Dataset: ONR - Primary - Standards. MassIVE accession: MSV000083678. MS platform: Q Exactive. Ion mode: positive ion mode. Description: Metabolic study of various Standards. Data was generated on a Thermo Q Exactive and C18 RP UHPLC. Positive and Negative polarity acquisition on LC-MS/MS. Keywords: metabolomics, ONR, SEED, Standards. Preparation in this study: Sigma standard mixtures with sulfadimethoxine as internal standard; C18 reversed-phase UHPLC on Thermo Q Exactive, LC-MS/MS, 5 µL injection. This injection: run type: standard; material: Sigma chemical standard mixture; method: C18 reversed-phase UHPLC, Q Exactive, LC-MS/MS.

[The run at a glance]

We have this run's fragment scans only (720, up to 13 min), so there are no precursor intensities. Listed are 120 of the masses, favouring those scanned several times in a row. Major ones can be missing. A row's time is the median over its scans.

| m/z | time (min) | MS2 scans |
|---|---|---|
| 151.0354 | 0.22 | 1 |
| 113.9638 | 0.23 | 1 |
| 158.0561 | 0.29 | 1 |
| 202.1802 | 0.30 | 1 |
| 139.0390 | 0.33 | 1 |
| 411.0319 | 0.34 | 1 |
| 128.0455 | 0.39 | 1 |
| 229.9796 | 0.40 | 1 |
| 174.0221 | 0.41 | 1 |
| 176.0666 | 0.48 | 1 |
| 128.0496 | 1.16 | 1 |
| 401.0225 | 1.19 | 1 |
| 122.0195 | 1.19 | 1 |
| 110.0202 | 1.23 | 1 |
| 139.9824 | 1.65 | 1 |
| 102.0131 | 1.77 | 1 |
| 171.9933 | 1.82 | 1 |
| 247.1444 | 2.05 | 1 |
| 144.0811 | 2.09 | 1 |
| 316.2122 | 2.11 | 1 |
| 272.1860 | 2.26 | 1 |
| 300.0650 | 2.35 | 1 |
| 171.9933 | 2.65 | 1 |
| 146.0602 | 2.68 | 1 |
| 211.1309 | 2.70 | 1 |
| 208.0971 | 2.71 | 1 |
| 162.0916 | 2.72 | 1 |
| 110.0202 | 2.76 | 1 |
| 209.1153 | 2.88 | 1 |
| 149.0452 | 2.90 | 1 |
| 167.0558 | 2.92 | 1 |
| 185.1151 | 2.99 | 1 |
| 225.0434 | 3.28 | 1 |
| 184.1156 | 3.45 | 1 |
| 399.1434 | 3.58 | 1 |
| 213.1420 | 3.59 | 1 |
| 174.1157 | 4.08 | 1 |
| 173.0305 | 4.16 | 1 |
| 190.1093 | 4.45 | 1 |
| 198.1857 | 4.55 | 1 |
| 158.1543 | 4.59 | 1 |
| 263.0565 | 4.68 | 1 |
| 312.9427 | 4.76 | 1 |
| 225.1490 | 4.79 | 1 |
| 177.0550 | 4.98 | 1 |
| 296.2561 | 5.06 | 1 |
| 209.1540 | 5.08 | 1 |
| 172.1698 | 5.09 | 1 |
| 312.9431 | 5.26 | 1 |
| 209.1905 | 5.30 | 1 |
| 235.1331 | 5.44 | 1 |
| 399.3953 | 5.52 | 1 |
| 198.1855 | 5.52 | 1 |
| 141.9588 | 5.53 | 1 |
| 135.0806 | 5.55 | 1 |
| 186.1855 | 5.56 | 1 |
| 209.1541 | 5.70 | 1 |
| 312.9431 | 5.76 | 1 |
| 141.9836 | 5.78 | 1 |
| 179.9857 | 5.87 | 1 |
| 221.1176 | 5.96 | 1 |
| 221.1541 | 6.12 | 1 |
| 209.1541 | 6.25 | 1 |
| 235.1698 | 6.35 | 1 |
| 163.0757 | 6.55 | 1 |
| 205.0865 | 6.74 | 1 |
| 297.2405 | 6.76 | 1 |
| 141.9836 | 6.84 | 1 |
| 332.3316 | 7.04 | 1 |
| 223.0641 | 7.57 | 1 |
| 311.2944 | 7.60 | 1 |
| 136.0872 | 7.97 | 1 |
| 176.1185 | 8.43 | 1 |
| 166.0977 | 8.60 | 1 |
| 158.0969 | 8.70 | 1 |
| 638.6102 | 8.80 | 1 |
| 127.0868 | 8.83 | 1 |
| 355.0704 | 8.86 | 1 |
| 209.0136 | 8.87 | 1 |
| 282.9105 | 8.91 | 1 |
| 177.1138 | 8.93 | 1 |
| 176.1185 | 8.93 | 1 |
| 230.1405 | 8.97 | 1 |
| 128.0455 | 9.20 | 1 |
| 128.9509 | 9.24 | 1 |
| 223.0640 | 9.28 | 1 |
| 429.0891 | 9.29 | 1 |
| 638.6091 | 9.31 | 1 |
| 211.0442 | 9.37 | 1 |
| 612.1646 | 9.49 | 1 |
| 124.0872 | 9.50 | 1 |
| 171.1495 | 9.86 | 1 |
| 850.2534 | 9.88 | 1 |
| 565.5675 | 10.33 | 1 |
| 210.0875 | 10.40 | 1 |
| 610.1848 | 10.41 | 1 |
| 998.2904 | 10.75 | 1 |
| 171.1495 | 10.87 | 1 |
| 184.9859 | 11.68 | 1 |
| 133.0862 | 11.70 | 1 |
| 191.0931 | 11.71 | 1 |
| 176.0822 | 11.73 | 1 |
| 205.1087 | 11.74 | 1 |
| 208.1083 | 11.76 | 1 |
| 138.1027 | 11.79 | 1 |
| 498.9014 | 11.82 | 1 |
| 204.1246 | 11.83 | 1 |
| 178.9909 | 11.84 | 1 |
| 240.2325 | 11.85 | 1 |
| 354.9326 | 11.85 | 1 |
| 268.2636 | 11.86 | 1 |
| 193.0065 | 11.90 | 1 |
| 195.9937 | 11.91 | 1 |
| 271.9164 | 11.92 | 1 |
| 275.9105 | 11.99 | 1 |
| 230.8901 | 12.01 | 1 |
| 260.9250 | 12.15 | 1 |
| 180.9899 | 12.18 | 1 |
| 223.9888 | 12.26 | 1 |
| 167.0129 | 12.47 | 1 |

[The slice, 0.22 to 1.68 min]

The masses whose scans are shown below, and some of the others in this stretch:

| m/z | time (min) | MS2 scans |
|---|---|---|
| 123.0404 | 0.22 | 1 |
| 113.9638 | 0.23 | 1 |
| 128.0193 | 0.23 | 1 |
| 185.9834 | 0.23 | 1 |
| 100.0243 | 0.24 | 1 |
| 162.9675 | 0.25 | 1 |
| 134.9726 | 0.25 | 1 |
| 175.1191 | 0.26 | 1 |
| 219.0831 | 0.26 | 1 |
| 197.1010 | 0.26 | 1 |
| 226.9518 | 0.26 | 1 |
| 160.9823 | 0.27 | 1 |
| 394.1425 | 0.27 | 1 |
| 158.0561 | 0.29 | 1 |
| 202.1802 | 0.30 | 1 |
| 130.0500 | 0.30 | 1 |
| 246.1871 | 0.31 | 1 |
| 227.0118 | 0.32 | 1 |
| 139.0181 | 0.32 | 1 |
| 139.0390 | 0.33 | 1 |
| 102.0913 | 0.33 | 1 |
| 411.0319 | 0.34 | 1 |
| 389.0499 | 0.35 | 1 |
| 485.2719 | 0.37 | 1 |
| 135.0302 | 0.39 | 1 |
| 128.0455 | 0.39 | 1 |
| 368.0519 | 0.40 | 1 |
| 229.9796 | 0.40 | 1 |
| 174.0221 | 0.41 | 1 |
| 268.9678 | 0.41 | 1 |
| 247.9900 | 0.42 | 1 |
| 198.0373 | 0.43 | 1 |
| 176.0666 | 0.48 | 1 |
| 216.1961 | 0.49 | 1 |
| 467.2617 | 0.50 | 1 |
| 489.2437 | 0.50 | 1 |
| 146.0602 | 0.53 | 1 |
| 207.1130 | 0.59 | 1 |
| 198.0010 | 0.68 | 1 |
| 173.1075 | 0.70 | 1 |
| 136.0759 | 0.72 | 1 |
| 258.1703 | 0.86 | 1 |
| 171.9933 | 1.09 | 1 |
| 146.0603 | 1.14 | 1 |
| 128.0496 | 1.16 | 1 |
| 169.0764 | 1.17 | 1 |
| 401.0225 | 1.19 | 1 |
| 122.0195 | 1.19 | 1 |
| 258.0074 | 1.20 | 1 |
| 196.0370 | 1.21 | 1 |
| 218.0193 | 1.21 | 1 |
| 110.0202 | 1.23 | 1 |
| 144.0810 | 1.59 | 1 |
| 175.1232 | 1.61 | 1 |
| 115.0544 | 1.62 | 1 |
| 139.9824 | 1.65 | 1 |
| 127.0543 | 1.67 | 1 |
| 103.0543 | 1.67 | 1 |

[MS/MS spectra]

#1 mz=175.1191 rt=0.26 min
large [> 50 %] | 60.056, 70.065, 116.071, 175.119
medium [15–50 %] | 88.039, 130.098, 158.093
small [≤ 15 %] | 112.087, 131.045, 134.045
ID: [M+H]+ of Arginine (C6H14N4O2); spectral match. C(N)(CCCNC(=N)N)C(=O)O Isomers are not excluded. Belongs to Carboxylic acids and derivatives.
Peak formulas, by exact mass: 175.119 = C6H15N4O2+ (precursor) | 158.093 = C6H12N3O2+ (loss of NH3) | 130.098 = C5H12N3O+ (loss of CH3NO) | 116.071 = C5H10NO2+ (loss of CH5N3) | 112.087 = C5H10N3+ (loss of CH5NO2) | 70.065 = C4H8N+ (loss of C2H7N3O2)

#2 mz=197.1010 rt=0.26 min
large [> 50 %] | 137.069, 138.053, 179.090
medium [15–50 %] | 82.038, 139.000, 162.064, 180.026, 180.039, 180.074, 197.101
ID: Comes out with scan 1, and the two masses fit one molecule, C6H14N4O2, as [M+H]+ there and [M+Na]+ here. [M+Na]+ of C6H14N4O2. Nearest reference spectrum Arginine, N=C(N)NCCCC(N)C(=O)O; the fit is partial, so an isomer is as likely.
Peak formulas, by exact mass: 197.101 = C6H14N4NaO2+ (precursor) | 180.074 = C6H11N3NaO2+ (loss of NH3) | 179.090 = C6H12N4NaO+ (loss of H2O) | 138.053 = C5H9NNaO2+ (loss of CH5N3) | 137.069 = C5H10N2NaO+ (loss of CH4N2O)

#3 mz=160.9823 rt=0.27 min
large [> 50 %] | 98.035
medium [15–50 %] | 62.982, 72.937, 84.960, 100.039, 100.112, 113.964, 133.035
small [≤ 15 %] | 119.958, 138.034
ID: No confident formula. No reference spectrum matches.

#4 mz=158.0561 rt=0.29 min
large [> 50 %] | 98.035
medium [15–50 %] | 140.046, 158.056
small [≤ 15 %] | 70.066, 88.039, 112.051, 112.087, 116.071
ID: Ion formula C5H8N3O3+; adduct and structure open.
Peak formulas, by exact mass: 158.056 = C5H8N3O3+ (precursor) | 140.046 = C5H6N3O2+ (loss of H2O) | 112.051 = C4H6N3O+ (loss of CH2O2) | 98.035 = C3H4N3O+ (loss of C2H4O2) | 88.039 = C3H6NO2+ (loss of C2H2N2O) | 70.066 = C4H8N+ (loss of CN2O3)

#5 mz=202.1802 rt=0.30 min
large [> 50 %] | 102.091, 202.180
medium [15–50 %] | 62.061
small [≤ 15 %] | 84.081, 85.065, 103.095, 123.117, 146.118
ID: C11H23NO2, seen as [M+H]+. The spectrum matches 4-Hydroxy-1-(2-hydroxyethyl)-2,2,6,6-tetramethylpiperidine, CC1(C)CC(O)CC(C)(C)N1CCO (MSI level 2).
Peak formulas, by exact mass: 202.180 = C11H24NO2+ (precursor) | 146.118 = C7H16NO2+ (loss of C4H8) | 123.117 = C9H15+ | 102.091 = C5H12NO+ (loss of C6H12O) | 85.065 = C5H9O+ (loss of C6H15NO) | 84.081 = C5H10N+ tetrahydropyridinium (piperidine type) | 62.061 = C2H8NO+ (loss of C9H16O)

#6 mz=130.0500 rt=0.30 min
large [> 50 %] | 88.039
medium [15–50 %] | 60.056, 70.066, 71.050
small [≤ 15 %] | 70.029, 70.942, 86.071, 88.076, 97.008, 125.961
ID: C5H8NO3+; most likely C5H7NO3 as [M+H]+. No structure assigned.
Peak formulas, by exact mass: 88.039 = C3H6NO2+ (loss of C2H2O) | 71.050 = C4H7O+ (loss of CHNO2) | 70.029 = C3H4NO+ (loss of C2H4O2)

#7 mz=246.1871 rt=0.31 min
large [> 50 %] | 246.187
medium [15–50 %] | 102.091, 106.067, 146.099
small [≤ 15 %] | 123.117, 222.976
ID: No confident formula. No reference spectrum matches.

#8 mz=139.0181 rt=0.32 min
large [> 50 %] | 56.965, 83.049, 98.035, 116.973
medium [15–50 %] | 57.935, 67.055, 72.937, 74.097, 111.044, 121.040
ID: Reads as inorganic or metal-containing ion. This scan alone may not settle the call.

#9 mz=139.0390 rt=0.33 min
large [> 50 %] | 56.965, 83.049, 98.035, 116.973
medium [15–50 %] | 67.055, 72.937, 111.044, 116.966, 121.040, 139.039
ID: Ion formula probably C7H7O3+. Much of the strong signal is not assigned to this ion.

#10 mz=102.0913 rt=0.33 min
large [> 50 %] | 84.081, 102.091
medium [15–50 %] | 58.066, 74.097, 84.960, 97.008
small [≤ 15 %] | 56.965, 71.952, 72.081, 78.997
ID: Ion formula C5H12NO+; adduct and structure open. Possibly formed in the source.
Peak formulas, by exact mass: 102.091 = C5H12NO+ (precursor) | 84.081 = C5H10N+ (loss of H2O) | 74.097 = C4H12N+ (loss of CO) | 72.081 = C4H10N+ (loss of CH2O) | 58.066 = C3H8N+ (loss of C2H4O)

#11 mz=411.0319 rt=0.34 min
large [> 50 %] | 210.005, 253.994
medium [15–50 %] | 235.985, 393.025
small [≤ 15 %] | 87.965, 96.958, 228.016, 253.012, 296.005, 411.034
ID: Formula candidates: C16H15N2O7S2+ 0.57. If right, neutral C16H14N2O7S2, [M+H]+. Under C16H15N2O7S2+: assigned ions: 296.005 C12H10NO4S2+, 253.994 C10H8NO3S2+, 253.012 C6H9N2O7S+, 235.985 C6H6NO7S+, 210.005 C9H8NOS2+. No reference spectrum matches.

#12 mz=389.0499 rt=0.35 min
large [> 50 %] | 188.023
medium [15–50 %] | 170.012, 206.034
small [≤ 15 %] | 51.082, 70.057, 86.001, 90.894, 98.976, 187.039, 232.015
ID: Formula candidates: C12H19KN2O8P+ 0.18. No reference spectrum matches.

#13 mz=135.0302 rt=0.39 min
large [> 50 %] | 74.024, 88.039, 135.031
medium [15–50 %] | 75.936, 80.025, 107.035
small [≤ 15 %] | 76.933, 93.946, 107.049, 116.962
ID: Ion formula probably C5H3N4O+. This scan alone may not settle the call. Much of the strong signal is not assigned to this ion.

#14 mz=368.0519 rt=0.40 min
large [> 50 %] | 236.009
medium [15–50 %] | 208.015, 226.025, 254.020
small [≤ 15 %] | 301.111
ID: Neutral losses: C5H8O4 to 236.009. Formula candidates: C17H10N3O7+ 0.50. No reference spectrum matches.

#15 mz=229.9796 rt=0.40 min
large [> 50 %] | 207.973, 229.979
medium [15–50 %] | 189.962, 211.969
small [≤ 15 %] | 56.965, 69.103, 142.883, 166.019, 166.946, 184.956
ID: Reads as inorganic or metal-containing ion.

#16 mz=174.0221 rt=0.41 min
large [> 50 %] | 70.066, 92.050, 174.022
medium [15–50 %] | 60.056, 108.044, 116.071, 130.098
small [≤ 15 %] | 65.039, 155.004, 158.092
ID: C6H8NO3S+; most likely C6H7NO3S as [M+H]+. No structure assigned.
Peak formulas, by exact mass: 174.022 = C6H8NO3S+ (precursor) | 155.004 = C6H5NO2S+• | 108.044 = C6H6NO+ (loss of H2O2S) | 92.050 = C6H6N+ (loss of H2O3S) | 70.066 = C4H8N+ (loss of C2O3S) | 65.039 = C5H5+ (loss of CH3NO3S)
Candidates for C6H7NO3S [M+H]+, with the chance of each: Aniline-2-sulfonic acid, Nc1ccccc1S(=O)(=O)O, p=32% | Metanilic acid, Nc1cccc(S(=O)(=O)O)c1, p=6% | Sulfanilic acid, Nc1ccc(S(=O)(=O)O)cc1, p=4% | something else, p=58%

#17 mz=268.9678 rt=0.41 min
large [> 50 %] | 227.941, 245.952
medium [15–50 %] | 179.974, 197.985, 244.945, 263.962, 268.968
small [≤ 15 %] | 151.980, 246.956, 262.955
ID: Reads as inorganic or metal-containing ion.

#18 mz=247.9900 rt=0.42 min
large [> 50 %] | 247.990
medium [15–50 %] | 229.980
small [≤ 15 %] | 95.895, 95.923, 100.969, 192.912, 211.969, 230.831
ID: Reads as inorganic or metal-containing ion.

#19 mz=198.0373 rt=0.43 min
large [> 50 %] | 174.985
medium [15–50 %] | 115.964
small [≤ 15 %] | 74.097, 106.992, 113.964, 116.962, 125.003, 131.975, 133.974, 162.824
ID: Reads as inorganic or metal-containing ion.

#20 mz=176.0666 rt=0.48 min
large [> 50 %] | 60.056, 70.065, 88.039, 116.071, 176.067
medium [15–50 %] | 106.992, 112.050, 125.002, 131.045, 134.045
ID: C5H10N3O4+; most likely C5H9N3O4 as [M+H]+. No structure assigned. Class: Carboxylic acids and derivatives.
Peak formulas, by exact mass: 176.067 = C5H10N3O4+ (precursor) | 134.045 = C4H8NO4+ (loss of CH2N2) | 131.045 = C4H7N2O3+ (loss of CH3NO) | 112.050 = C4H6N3O+ (loss of CH2O2 + H2O) | 88.039 = C3H6NO2+ (loss of C2H4N2O2) | 70.065 = C4H8N+ (loss of CH2N2O4)
Candidates for C5H9N3O4 [M+H]+, with the chance of each: Guanidinosuccinate, N=C(N)NC(CC(=O)O)C(=O)O, p=42% | something else, p=58%

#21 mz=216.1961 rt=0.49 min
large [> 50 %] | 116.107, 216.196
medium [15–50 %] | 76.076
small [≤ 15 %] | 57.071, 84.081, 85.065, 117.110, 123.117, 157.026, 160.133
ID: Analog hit: 4-Hydroxy-1-(2-hydroxyethyl)-2,2,6,6-tetramethylpiperidine | CC1(C)CC(O)CC(C)(C)N1CCO | [M+H]+ | delta +14.0157 | +CH2. 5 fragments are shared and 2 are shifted. Formula C12H25NO2, [M+H]+. Treat the relationship as a lead only.
Peak formulas, by exact mass: 216.196 = C12H26NO2+ (precursor) | 123.117 = C9H15+ | 116.107 = C6H14NO+ (loss of C6H12O) | 85.065 = C5H9O+ (loss of C7H17NO) | 84.081 = C5H10N+ (loss of C7H16O2) | 76.076 = C3H10NO+ (loss of C9H16O) | 57.071 = C4H9+ (loss of C8H17NO2)

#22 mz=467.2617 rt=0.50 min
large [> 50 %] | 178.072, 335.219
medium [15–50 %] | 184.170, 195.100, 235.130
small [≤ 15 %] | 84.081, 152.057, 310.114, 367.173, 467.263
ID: Ion C21H35N6O6+; neutral C21H34N6O6, RDBE 8; structure open.
Peak formulas, by exact mass: 467.263 = C21H35N6O6+ (precursor) | 367.173 = C15H23N6O5+ (loss of C6H12O) | 335.219 = C16H27N6O2+ (loss of C5H8O4) | 310.114 = C12H16N5O5+ (loss of C9H19NO) | 195.100 = C7H11N6O+ | 184.170 = C11H22NO+ | 178.072 = C7H8N5O+ | 152.057 = C5H6N5O+ | 84.081 = C5H10N+

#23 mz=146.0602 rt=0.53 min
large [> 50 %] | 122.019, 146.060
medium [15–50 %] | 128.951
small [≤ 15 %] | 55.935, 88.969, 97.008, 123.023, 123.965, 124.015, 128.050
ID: Ion formula C9H8NO+; adduct and structure open. Possibly formed in the source. Much of the strong signal is not assigned to this ion.

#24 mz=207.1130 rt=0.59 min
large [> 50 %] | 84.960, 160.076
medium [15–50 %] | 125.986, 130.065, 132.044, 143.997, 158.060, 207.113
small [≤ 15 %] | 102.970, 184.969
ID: Ion formula C11H15N2O2+; adduct and structure open.

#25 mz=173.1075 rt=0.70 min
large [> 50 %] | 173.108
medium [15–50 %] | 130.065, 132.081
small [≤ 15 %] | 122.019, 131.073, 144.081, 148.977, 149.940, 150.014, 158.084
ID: Ion formula C11H13N2+; adduct and structure open.
Peak formulas, by exact mass: 173.108 = C11H13N2+ (precursor) | 158.084 = C10H10N2+• | 144.081 = C10H10N+ (loss of CH3N) | 132.081 = C9H10N+ (loss of C2H3N) | 131.073 = C9H9N+• | 130.065 = C9H8N+ (loss of C2H5N)
Candidates for C11H14N2O [M+H-H2O]+, with the chance of each: 2-(1H-indol-3-yl)-1-(methylamino)ethanol, CNC(O)Cc1c[nH]c2ccccc12, p=18% | something else, p=82%

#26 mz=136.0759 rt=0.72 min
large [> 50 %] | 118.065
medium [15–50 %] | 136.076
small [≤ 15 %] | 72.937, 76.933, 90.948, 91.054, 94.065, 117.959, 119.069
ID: Ion formula C8H10NO+; adduct and structure open.
Peak formulas, by exact mass: 136.076 = C8H10NO+ (precursor) | 118.065 = C8H8N+ (loss of H2O) | 94.065 = C6H8N+ (loss of C2H2O) | 91.054 = C7H7+ (loss of CH3NO)

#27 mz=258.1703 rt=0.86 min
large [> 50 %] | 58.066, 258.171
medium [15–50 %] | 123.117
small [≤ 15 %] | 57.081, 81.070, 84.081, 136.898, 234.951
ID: C13H24NO4+; most likely C13H23NO4 as [M+H]+. No structure assigned.
Peak formulas, by exact mass: 258.171 = C13H24NO4+ (precursor) | 123.117 = C9H15+ (loss of C4H9NO4) | 84.081 = C5H10N+ (loss of C8H14O4) | 81.070 = C6H9+ (loss of C7H15NO4) | 58.066 = C3H8N+
Candidates for C13H23NO4 [M+H]+, with the chance of each: 4-oxo-4-(2,2,6,6-tetramethylpiperidin-4-yl)oxybutanoic acid, CC1(C)CC(OC(=O)CCC(=O)O)CC(C)(C)N1, p=39% | COC(=O)CC(=O)OC1CC(C)(C)NC(C)(C)C1, p=7% | something else, p=54%

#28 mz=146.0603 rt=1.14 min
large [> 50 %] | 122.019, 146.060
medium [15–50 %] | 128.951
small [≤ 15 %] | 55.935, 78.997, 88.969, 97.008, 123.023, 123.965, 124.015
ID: Ion formula probably C9H8NO+. This spectrum alone may not be enough to confirm it.

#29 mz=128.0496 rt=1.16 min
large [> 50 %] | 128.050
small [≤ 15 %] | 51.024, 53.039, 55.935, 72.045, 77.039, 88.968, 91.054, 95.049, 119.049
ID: Ion formula probably C9H6N+.

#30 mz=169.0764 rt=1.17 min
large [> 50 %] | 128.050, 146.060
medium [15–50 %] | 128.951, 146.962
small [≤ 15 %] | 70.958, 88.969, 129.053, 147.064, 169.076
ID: Reads as calcium adduct ion (CaC5H13N4+).

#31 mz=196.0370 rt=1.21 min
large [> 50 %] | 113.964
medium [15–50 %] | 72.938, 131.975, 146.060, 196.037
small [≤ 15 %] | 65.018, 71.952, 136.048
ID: Reads as inorganic or metal-containing ion.

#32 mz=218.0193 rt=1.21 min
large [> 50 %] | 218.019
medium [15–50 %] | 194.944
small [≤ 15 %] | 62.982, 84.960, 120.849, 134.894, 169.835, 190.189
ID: Reads as inorganic or metal-containing ion.

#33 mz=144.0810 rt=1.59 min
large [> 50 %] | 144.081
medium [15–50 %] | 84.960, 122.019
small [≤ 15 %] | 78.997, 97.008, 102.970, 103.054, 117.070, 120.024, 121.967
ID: Ion formula C10H10N+; adduct and structure open. Possibly formed in the source.

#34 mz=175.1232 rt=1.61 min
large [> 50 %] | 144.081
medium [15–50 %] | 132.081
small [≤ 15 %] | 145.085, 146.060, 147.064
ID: [M+H]+ of C11H14N2; best candidate, uncertain: N-Methyltryptamine, CNCCc1c[nH]c2ccccc12.
Peak formulas, by exact mass: 144.081 = C10H10N+ (loss of CH5N) | 132.081 = C9H10N+ (loss of C2H5N)
Candidates for C11H14N2 [M+H]+, with the chance of each: N-Methyltryptamine, CNCCc1c[nH]c2ccccc12, p=66% | something else, p=34%

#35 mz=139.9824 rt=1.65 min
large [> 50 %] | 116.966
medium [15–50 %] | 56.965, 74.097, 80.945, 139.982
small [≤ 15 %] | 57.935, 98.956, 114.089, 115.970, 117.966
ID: Reads as inorganic or metal-containing ion.

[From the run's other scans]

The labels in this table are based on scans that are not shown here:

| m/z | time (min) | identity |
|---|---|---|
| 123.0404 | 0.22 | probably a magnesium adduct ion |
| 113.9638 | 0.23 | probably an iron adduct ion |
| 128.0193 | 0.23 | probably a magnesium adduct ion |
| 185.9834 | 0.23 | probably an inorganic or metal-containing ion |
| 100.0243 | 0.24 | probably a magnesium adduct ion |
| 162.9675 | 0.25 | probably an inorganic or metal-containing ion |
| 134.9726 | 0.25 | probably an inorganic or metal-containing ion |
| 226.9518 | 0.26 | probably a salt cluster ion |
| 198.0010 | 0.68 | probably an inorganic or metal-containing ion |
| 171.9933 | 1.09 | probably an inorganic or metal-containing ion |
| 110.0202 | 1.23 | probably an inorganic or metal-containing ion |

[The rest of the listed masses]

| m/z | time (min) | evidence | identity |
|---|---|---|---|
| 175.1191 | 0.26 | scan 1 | putatively Arginine, C6H14N4O2 [M+H]+ |
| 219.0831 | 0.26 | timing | probably [M+2Na-H]+ of the molecule that gives 175.1191 (putatively Arginine) |
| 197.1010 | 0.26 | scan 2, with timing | probably [M+Na]+ of the molecule that gives 175.1191 (putatively Arginine) |
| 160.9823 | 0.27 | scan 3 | not assigned |
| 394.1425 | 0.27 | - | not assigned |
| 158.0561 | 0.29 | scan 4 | C5H8N3O3+ |
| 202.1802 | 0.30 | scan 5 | putatively 4-Hydroxy-1-(2-hydroxyethyl)-2,2,6,6-tetramethylpiperidine, C11H23NO2 [M+H]+, usually a lab contaminant |
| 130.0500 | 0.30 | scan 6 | probably C5H7NO3 [M+H]+ |
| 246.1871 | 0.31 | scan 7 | not assigned |
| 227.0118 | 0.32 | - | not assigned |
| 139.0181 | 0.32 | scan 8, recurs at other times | probably an inorganic or metal-containing ion (perhaps background, or a peak's tail) |
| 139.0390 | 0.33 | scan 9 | tentatively C7H7O3+ (the spectrum may be mixed) |
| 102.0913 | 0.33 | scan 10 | C5H12NO+ |
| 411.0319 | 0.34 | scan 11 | not assigned |
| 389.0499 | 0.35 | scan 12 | not assigned |
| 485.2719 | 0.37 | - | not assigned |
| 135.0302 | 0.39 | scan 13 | tentatively C5H3N4O+ (the spectrum may be mixed) |
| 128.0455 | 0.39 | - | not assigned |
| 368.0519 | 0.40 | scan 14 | not assigned |
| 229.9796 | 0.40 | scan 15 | probably an inorganic or metal-containing ion |
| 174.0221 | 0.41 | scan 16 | probably C6H7NO3S [M+H]+ |
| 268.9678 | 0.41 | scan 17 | probably an inorganic or metal-containing ion |
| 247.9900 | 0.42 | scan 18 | probably an inorganic or metal-containing ion |
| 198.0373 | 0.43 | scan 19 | probably an inorganic or metal-containing ion |
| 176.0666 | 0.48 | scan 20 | probably C5H9N3O4 [M+H]+ |
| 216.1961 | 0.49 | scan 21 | probably C12H25NO2 [M+H]+ |
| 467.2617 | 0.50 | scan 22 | C21H35N6O6+ |
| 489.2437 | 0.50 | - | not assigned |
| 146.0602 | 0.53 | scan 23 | probably C9H8NO+ (the spectrum may be mixed) |
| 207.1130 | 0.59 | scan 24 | probably C11H15N2O2+ |
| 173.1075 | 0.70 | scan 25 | C11H13N2+ |
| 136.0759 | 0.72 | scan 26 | C8H10NO+ |
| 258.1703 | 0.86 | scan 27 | probably C13H23NO4 [M+H]+ |
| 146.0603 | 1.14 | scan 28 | tentatively C9H8NO+ |
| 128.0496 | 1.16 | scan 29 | tentatively C9H6N+ |
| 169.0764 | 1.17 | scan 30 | probably a calcium adduct ion |
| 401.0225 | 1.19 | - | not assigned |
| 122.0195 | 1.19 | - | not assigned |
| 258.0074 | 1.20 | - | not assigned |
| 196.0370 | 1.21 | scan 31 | probably an inorganic or metal-containing ion |
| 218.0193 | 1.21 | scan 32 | probably an inorganic or metal-containing ion |
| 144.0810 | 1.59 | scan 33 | probably C10H10N+ |
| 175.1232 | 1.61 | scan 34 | tentatively N-Methyltryptamine, C11H14N2 [M+H]+ |
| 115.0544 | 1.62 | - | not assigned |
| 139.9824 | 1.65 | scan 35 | probably an inorganic or metal-containing ion |
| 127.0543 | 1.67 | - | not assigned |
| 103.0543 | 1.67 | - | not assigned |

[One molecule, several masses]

- At 0.26 min, 3 masses probably come from one molecule, putatively Arginine (C6H14N4O2): 175.1191 [M+H]+, 197.1010 [M+Na]+ and 219.0831 [M+2Na-H]+.